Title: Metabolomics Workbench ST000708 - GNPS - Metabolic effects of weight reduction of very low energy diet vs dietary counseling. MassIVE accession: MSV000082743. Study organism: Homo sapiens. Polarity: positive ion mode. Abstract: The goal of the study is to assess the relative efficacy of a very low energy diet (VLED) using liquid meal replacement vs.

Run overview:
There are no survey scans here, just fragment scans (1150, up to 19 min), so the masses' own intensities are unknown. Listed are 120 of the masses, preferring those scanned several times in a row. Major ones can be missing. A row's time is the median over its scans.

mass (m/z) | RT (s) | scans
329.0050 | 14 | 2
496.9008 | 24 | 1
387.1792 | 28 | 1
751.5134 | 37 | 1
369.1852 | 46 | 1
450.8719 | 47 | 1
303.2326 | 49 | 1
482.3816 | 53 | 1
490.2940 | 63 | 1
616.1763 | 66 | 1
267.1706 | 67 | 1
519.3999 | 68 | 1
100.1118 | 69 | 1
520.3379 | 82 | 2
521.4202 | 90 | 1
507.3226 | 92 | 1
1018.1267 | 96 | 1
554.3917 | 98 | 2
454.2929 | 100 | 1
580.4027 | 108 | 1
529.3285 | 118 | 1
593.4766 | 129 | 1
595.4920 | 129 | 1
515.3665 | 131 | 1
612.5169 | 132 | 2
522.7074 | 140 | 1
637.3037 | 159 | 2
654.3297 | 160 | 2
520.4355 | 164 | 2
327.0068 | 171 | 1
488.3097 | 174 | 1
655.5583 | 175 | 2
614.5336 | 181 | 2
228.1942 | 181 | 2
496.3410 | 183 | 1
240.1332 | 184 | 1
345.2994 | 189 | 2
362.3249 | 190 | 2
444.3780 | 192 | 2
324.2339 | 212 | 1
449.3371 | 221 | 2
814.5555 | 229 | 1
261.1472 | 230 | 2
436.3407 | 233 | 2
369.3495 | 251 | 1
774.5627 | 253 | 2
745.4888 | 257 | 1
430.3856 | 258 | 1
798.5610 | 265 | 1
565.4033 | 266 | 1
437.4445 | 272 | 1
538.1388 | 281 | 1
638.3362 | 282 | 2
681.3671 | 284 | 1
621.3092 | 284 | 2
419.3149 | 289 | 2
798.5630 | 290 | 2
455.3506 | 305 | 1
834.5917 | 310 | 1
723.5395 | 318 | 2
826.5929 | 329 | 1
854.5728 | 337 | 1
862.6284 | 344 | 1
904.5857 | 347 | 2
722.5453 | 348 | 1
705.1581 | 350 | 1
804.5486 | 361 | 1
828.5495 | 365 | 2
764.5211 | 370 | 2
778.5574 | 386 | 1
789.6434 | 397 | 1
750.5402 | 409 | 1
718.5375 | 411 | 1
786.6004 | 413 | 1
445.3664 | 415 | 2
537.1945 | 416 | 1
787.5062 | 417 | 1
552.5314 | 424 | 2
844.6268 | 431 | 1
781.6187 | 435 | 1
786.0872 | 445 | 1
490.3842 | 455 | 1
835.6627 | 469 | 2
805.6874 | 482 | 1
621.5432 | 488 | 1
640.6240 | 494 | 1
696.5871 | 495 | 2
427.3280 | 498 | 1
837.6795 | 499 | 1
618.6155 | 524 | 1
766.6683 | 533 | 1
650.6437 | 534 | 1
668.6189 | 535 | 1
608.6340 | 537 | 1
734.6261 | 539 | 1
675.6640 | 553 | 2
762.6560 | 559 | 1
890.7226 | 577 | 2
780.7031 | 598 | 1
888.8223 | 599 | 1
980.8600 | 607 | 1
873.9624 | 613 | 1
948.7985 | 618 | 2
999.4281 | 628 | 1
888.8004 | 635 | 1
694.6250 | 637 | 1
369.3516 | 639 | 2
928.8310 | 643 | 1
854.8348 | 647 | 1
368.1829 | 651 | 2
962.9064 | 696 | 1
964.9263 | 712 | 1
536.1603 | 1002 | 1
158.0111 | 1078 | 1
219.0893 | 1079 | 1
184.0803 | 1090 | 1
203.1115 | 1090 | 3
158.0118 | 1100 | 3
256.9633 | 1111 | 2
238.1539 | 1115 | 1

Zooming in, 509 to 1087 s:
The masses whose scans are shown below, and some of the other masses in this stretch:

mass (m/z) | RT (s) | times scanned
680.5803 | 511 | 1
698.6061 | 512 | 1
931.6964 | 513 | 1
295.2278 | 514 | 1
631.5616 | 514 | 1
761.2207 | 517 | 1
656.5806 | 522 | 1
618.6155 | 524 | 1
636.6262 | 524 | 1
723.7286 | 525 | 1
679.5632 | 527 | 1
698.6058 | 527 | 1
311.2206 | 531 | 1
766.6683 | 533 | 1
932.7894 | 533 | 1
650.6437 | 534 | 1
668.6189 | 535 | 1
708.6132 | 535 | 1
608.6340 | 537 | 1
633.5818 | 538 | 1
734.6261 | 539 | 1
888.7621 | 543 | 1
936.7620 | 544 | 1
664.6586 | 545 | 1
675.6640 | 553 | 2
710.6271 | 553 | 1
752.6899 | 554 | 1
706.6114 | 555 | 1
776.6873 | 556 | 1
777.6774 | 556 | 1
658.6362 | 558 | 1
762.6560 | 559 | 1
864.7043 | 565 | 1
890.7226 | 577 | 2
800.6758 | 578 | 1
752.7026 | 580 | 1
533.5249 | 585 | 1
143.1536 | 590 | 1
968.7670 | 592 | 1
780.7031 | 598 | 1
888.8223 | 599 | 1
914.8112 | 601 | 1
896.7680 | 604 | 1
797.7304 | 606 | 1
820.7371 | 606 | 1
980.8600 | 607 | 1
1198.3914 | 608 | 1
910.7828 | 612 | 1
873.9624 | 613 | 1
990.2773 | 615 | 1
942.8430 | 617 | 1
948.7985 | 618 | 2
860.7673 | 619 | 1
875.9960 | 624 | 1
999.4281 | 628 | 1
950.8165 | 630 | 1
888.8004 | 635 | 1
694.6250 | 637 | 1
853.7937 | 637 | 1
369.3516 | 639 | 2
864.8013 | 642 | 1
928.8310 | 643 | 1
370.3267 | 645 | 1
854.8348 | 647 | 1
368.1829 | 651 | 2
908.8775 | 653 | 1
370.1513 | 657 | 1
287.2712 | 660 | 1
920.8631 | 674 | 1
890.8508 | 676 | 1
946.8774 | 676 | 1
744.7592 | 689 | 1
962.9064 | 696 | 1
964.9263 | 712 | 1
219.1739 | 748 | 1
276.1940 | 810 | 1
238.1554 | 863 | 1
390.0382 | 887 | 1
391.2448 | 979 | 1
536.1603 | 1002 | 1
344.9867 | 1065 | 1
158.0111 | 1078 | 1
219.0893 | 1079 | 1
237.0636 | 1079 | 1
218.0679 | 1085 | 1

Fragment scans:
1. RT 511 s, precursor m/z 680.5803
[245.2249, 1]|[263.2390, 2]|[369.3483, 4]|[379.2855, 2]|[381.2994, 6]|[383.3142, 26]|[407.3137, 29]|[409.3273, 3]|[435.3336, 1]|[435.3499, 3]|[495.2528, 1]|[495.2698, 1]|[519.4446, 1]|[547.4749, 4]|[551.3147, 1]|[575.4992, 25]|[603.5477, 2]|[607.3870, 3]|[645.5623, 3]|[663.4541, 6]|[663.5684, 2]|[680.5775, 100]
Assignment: Best ion formula, uncertain: C41H78NO6+.
Peak formulas, by exact mass: 680.5775: precursor | 575.4992: C37H67O4+ | 547.4749: C38H61NO+• | 407.3137: C25H43O4+ | 383.3142: C23H43O4+ | 381.2994: C23H41O4+ | 379.2855: C23H39O4+

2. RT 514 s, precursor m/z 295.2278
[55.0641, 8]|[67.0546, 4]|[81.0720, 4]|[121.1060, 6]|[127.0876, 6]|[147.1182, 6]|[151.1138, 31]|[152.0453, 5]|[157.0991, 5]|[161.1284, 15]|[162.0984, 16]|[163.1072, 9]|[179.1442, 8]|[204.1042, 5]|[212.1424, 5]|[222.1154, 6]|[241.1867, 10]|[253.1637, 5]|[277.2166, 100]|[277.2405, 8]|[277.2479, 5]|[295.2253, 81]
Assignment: Ion formula C18H31O3+; adduct and structure open. This scan alone may not settle the call.
Peak formulas, by exact mass: 295.2253: precursor | 277.2166: C18H29O2+ | 67.0546: C5H7+

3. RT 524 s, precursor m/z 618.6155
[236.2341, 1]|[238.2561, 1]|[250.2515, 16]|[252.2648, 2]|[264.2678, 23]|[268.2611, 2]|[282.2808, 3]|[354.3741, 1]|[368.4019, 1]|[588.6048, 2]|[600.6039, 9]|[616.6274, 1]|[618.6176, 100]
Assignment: Ion formula C41H80NO2+; adduct and structure open. Class: Sphingolipids.
Peak formulas, by exact mass: 618.6176: precursor | 600.6039: C41H78NO+ | 588.6048: C40H78NO+ | 264.2678: C18H34N+ | 250.2515: C17H32N+

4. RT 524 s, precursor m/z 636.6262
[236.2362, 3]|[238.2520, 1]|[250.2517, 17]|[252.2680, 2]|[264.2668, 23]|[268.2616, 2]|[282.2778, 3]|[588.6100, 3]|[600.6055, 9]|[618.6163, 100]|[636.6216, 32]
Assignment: A weak lead: Cer 41:1;O2, C41H81NO3, [M+H]+.
Peak formulas, by exact mass: 636.6216: precursor | 618.6163: C41H80NO2+ | 600.6055: C41H78NO+ | 264.2668: C18H34N+ | 250.2517: C17H32N+

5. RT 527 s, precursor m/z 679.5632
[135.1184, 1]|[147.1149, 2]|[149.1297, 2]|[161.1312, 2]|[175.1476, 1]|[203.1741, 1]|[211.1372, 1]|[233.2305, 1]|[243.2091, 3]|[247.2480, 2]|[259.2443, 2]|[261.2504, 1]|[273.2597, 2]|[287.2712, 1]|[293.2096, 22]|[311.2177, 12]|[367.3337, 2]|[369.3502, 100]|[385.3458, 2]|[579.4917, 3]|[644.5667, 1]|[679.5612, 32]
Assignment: Ion formula C45H75O4+; adduct and structure open. Class: Steroids and steroid derivatives.
Peak formulas, by exact mass: 679.5612: precursor | 369.3502: C27H45+ | 293.2096: C18H29O3+

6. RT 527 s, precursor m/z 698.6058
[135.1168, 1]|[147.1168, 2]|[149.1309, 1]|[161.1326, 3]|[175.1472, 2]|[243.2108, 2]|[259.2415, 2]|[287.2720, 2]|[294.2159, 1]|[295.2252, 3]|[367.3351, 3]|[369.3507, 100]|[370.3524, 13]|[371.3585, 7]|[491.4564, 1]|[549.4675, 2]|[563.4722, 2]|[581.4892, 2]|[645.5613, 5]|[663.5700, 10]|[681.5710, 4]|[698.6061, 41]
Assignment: C45H80NO4+; most likely C45H76O4 as [M+NH4]+. No structure assigned. Class: Steroids and steroid derivatives.
Peak formulas, by exact mass: 698.6061: precursor | 663.5700: C45H75O3+ | 645.5613: C45H73O2+ | 369.3507: C27H45+

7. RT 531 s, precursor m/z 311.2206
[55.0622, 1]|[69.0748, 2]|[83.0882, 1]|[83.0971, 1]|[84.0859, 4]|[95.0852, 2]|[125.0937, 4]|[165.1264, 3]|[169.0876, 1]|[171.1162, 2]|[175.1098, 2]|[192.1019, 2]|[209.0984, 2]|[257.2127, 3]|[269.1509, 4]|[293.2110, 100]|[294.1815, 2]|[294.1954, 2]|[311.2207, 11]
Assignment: C18H31O4+; most likely C18H30O4 as [M+H]+. No structure assigned.
Peak formulas, by exact mass: 311.2207: precursor | 293.2110: C18H29O3+

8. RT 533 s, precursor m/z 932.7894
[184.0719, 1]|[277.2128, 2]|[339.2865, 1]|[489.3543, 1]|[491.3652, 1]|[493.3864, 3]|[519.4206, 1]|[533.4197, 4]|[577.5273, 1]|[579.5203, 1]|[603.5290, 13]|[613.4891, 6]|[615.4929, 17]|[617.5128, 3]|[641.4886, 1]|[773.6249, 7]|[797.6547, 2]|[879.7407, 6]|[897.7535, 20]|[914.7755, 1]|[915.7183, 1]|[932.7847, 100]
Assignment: Ion formula C57H106NO8+; adduct and structure open. Class: Glycerolipids.
Peak formulas, by exact mass: 932.7847: precursor | 914.7755: C57H104NO7+ | 897.7535: C57H101O7+ | 879.7407: C57H99O6+ | 773.6249: C48H85O7+ | 617.5128: C39H69O5+ | 533.4197: C33H57O5+ | 493.3864: C30H53O5+ | 491.3652: C37H47+ | 489.3543: C30H49O5+ | 339.2865: C21H39O3+

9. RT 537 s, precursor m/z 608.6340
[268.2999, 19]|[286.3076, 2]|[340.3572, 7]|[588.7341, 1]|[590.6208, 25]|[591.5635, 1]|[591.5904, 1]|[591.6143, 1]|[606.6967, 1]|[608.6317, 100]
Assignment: C40H82NO2+; most likely C40H81NO2 as [M+H]+. No structure assigned.
Peak formulas, by exact mass: 608.6317: precursor | 590.6208: C40H80NO+ | 340.3572: C22H46NO+ | 268.2999: C18H38N+

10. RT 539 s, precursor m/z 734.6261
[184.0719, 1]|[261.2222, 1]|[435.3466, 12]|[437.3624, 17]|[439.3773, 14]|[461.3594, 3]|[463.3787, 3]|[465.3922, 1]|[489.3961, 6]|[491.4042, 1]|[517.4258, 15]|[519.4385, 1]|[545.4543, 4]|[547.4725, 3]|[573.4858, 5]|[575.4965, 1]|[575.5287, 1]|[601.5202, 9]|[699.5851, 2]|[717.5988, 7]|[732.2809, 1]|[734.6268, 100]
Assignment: Ion formula C45H84NO6+; adduct and structure open. Class: Glycerolipids.
Peak formulas, by exact mass: 734.6268: precursor | 717.5988: C45H81O6+ | 573.4858: C37H65O4+ | 547.4725: C35H63O4+ | 545.4543: C35H61O4+ | 519.4385: C33H59O4+ | 517.4258: C33H57O4+ | 465.3922: C29H53O4+ | 463.3787: C29H51O4+ | 461.3594: C29H49O4+ | 439.3773: C27H51O4+ | 437.3624: C27H49O4+ | 435.3466: C27H47O4+ | 261.2222: C18H29O+

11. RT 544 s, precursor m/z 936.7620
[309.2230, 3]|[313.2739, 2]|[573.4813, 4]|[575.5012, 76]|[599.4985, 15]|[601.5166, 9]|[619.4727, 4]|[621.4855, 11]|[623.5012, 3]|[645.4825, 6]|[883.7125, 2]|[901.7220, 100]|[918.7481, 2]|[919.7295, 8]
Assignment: Ion formula C57H103NNaO7+; adduct and structure open. This ion alone may not settle the call.
Peak formulas, by exact mass: 919.7295: C57H100NaO7+ | 621.4855: C39H66NaO4+

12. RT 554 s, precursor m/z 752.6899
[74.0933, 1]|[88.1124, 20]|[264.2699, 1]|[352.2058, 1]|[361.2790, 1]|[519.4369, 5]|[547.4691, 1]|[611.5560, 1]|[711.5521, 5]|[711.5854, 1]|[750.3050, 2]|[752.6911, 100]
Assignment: Small ions: 88.1124 C5H14N+. Ranked ion formulas (unconfirmed): C50H90NO3+, score 0.13. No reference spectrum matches.

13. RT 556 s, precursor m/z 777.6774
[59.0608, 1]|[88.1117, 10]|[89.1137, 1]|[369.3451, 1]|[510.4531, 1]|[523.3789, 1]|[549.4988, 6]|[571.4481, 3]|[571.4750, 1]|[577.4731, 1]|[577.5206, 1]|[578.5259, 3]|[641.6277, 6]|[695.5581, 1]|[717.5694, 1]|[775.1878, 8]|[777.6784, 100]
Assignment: Small ions: 88.1117 C5H14N+, 59.0608 C2H7N2+. No formula scored well. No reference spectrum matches.

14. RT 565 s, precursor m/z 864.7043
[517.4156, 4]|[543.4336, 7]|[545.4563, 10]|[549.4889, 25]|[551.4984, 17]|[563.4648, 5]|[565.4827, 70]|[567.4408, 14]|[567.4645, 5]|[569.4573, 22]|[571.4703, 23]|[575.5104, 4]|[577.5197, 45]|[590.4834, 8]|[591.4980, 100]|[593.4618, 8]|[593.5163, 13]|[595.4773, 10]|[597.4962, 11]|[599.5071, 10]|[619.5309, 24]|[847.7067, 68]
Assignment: Ion formula C55H94NO6+; adduct and structure open. Class: Glycerolipids.
Peak formulas, by exact mass: 847.7067: C55H93NO5+• | 595.4773: C35H65NO6+• | 593.5163: C40H67NO2+• | 591.4980: C37H67O5+ | 577.5197: C37H69O4+ | 571.4703: C37H63O4+ | 569.4573: C37H61O4+ | 567.4408: C37H59O4+ | 565.4827: C35H65O5+ | 563.4648: C35H63O5+ | 545.4563: C35H61O4+

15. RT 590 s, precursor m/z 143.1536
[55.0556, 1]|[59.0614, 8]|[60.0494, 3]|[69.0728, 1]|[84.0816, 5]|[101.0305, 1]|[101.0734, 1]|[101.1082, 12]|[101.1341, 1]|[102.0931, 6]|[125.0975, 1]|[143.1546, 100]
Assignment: Best ion formula, uncertain: C8H19N2+. The call may need more than this one scan.

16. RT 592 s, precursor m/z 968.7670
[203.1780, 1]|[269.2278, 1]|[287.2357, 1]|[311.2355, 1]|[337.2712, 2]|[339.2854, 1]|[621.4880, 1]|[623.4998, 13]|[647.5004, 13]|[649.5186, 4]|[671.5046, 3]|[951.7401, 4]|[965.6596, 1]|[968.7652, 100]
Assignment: Lipid: TG 60:12 (C63H98O6, [M+NH4]+). Only the total of carbons and double bonds is known.
Peak formulas, by exact mass: 968.7652: precursor | 951.7401: C63H99O6+ | 671.5046: C45H67O4+ | 649.5186: C43H69O4+ | 647.5004: C43H67O4+ | 623.4998: C41H67O4+ | 621.4880: C41H65O4+ | 337.2712: C21H37O3+ | 311.2355: C22H31O+ | 287.2357: C20H31O+

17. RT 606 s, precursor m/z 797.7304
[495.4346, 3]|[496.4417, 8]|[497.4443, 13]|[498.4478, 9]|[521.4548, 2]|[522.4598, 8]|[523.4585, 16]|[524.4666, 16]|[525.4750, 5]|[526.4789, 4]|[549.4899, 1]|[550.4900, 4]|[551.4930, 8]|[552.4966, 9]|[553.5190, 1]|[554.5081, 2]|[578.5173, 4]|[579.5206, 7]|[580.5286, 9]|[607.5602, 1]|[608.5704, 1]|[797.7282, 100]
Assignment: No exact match. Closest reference: TG 44:0 ([M+NH4]+ 768.7076), shifted by +29.0265 (+CH3N). Likely C48H93NO6, observed as [M+NH4]+. The scaffold is a hypothesis.

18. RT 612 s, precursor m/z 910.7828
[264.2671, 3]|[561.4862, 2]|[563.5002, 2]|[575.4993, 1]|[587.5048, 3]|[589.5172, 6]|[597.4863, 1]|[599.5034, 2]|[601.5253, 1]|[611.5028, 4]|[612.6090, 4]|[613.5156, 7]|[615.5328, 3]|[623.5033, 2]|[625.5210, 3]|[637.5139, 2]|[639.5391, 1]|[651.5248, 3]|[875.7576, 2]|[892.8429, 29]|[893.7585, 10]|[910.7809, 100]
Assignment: Lipid: TG 55:6 (C58H100O6, [M+NH4]+).
Peak formulas, by exact mass: 910.7809: precursor | 893.7585: C58H101O6+ | 637.5139: C42H69O4+ | 625.5210: C41H69O4+ | 623.5033: C41H67O4+ | 615.5328: C40H71O4+ | 613.5156: C40H69O4+ | 612.6090: C42H78NO+ | 611.5028: C40H67O4+ | 599.5034: C39H67O4+ | 589.5172: C38H69O4+ | 587.5048: C38H67O4+ | 563.5002: C36H67O4+ | 561.4862: C36H65O4+ | 264.2671: C18H34N+

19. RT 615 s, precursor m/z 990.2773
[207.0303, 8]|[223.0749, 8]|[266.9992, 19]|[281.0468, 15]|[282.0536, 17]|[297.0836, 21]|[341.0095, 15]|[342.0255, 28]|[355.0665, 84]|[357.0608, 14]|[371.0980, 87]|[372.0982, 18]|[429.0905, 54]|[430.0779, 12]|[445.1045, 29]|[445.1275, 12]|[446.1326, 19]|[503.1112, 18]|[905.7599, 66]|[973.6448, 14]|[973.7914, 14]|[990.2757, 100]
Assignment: Reads as siloxane background ion. This scan alone may not settle the call.

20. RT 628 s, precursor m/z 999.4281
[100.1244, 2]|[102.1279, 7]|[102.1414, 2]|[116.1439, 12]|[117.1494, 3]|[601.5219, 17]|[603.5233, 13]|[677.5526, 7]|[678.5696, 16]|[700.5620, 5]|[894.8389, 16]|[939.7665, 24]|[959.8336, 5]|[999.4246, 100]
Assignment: Small ions: 116.1439 C7H18N+, 102.1279 C6H16N+. No formula scored well. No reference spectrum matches.

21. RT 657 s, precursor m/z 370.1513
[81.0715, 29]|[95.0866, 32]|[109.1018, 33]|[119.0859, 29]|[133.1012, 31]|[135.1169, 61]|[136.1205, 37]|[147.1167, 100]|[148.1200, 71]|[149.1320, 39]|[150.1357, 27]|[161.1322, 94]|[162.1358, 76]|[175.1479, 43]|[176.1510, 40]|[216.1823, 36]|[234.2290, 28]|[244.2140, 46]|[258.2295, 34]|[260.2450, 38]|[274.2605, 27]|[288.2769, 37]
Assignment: Small ions: 161.1322 C12H17+, 149.1320 C11H17+, 147.1167 C11H15+, 135.1169 C10H15+, 133.1012 C10H13+, 119.0859 C9H11+, 109.1018 C8H13+. No formula scored well. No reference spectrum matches.

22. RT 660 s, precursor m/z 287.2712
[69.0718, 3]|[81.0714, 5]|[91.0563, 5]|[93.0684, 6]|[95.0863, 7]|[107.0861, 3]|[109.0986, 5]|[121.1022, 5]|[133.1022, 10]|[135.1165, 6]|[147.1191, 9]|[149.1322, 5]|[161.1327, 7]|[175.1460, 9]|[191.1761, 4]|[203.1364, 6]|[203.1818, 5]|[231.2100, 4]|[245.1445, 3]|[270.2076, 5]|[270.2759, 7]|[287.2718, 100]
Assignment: Best ion formula, uncertain: C21H35+. This scan alone may not settle the call.

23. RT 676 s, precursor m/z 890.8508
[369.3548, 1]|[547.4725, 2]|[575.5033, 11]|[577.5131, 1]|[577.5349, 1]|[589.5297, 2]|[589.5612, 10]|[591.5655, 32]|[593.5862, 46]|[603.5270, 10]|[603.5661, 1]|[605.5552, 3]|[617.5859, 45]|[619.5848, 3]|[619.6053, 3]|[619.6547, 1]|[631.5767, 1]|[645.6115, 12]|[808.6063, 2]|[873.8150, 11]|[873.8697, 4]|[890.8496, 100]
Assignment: C57H112NO5+; most likely C57H108O5 as [M+NH4]+. No structure assigned. This scan alone may not settle the call.
Peak formulas, by exact mass: 890.8496: precursor | 617.5859: C41H77O3+ | 593.5862: C39H77O3+

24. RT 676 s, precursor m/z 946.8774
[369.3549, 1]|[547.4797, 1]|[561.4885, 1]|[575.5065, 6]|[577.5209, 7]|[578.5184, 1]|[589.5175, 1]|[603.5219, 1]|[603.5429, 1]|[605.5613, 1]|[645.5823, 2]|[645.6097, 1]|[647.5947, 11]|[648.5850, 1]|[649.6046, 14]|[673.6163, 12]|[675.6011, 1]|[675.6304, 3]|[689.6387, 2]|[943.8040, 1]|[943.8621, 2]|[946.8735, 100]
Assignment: Ion formula C60H116NO6+; adduct and structure open. Class: Glycerolipids.
Peak formulas, by exact mass: 946.8735: precursor | 689.6387: C45H85O4+ | 675.6304: C44H83O4+ | 647.5947: C42H79O4+ | 645.5823: C42H77O4+ | 589.5175: C38H69O4+ | 577.5209: C37H69O4+ | 561.4885: C36H65O4+

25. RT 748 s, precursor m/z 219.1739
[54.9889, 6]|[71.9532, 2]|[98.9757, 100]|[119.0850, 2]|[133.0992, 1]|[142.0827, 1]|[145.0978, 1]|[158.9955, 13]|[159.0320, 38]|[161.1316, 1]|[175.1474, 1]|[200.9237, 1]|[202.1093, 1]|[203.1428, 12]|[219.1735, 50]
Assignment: Best ion formula, uncertain: C15H23O+. The call may need more than this one scan. Much of the strong signal is not assigned to this ion.

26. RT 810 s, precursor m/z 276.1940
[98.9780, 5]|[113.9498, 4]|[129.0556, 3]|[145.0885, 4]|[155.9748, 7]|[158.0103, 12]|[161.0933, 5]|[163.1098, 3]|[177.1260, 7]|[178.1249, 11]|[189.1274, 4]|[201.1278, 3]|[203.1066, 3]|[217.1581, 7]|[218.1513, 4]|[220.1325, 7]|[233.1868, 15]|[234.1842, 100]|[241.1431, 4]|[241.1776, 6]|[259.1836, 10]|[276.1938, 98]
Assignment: Neutral losses: C2H2O to 234.1842. Ranked ion formulas (unconfirmed): C17H26NO2+, score 0.24. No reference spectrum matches.

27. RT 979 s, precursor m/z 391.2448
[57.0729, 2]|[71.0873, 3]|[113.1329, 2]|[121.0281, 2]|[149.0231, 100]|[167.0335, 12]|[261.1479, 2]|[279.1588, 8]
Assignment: Ranked ion formulas (unconfirmed): C23H35O5+, score 0.35. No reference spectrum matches.

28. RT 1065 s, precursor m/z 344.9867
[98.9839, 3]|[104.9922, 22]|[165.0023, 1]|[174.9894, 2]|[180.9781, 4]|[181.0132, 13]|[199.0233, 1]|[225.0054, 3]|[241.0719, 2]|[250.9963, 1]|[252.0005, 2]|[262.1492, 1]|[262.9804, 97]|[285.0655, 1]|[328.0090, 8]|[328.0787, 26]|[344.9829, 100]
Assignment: Ranked ion formulas (unconfirmed): C9H11KN2O8P+, score 0.18. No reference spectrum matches.

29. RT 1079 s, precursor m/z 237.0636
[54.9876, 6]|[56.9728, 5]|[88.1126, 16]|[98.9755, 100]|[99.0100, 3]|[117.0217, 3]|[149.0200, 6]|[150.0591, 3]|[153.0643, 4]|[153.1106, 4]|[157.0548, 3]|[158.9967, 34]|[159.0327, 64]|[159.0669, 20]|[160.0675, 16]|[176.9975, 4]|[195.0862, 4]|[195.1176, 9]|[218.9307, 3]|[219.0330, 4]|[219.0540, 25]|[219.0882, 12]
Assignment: Reads as metal adduct ion.

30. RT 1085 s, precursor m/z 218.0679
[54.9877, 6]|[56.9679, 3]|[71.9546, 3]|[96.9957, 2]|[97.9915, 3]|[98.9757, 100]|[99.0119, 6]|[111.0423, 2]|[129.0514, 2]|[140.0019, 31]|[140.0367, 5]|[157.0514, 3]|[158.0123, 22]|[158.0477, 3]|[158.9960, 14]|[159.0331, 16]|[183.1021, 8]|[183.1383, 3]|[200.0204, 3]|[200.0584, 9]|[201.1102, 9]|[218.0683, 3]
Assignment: Likely calcium adduct ion: CaC7H16NO4+.

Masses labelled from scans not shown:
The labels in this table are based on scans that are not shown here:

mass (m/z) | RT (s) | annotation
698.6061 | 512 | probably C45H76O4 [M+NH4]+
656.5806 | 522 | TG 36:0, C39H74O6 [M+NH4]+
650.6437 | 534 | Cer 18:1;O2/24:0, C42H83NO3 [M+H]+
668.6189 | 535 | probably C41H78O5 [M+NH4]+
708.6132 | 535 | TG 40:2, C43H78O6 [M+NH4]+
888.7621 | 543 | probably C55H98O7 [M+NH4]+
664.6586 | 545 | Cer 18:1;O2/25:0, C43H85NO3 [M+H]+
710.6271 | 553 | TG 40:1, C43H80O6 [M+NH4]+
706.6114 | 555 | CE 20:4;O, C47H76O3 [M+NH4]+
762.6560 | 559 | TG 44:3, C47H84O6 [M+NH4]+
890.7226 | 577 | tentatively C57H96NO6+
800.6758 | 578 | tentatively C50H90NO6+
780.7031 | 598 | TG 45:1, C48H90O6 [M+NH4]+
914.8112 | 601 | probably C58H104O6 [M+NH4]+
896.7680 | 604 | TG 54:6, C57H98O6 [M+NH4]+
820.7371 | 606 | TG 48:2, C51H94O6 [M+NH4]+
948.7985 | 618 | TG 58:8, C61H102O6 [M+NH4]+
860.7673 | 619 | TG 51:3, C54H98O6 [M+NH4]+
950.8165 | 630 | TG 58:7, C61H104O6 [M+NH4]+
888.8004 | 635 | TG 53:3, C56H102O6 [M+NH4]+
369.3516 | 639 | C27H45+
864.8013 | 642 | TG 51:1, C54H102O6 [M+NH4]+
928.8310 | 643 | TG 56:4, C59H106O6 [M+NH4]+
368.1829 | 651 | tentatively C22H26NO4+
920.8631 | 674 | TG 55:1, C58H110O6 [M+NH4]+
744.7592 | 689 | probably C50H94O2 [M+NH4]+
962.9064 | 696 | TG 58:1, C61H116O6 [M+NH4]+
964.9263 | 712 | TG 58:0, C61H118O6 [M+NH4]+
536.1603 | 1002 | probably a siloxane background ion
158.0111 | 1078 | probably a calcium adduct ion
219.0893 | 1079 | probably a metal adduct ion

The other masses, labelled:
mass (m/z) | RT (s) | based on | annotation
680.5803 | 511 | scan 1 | tentatively C41H78NO6+
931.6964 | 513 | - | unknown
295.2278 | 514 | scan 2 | probably C18H31O3+
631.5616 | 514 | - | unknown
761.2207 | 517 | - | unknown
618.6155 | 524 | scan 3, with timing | probably [M+H-H2O]+ of the molecule that gives 636.6262 (tentatively Cer 41:1;O2)
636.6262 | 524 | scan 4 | tentatively Cer 41:1;O2, C41H81NO3 [M+H]+
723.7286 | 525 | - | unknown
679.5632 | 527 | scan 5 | C45H75O4+
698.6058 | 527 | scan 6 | probably C45H76O4 [M+NH4]+
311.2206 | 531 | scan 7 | probably C18H30O4 [M+H]+
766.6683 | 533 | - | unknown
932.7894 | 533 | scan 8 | C57H106NO8+
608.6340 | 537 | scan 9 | probably C40H81NO2 [M+H]+
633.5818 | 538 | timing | probably [M+H-H2O]+ of the molecule that gives 668.6189 (C41H78O5)
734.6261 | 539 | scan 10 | C45H84NO6+
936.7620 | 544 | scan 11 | probably C57H103NNaO7+
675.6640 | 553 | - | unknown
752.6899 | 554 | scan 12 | unknown
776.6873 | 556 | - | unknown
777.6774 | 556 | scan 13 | unknown
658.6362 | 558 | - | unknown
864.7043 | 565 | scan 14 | C55H94NO6+
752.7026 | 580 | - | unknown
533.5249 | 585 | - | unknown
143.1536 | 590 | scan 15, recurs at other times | tentatively C8H19N2+ (perhaps background, or a peak's tail)
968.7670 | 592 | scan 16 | TG 60:12, C63H98O6 [M+NH4]+
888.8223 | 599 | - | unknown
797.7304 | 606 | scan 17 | probably C48H93NO6 [M+NH4]+
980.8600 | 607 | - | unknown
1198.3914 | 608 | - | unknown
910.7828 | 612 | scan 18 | TG 55:6, C58H100O6 [M+NH4]+
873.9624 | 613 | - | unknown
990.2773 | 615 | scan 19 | probably a siloxane background ion
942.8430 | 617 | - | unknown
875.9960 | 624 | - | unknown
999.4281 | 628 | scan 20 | unknown
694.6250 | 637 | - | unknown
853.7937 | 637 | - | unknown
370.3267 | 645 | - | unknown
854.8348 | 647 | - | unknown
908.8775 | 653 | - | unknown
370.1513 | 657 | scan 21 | unknown
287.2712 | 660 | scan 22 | tentatively C21H35+
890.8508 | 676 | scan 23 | probably C57H108O5 [M+NH4]+
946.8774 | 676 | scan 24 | C60H116NO6+
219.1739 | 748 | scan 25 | tentatively C15H23O+ (the spectrum may be mixed)
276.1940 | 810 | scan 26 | unknown
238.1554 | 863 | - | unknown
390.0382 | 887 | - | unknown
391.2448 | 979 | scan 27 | unknown
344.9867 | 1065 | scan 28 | unknown
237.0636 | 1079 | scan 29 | probably a metal adduct ion
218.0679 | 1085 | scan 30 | probably a calcium adduct ion

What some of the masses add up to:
- At 524 s, 2 masses probably come from one molecule, tentatively Cer 41:1;O2 (C41H81NO3): 636.6262 [M+H]+ and 618.6155 [M+H-H2O]+.
- At 535 s, 2 masses probably come from one molecule, C41H78O5: 668.6189 [M+NH4]+ and 633.5818 [M+H-H2O]+.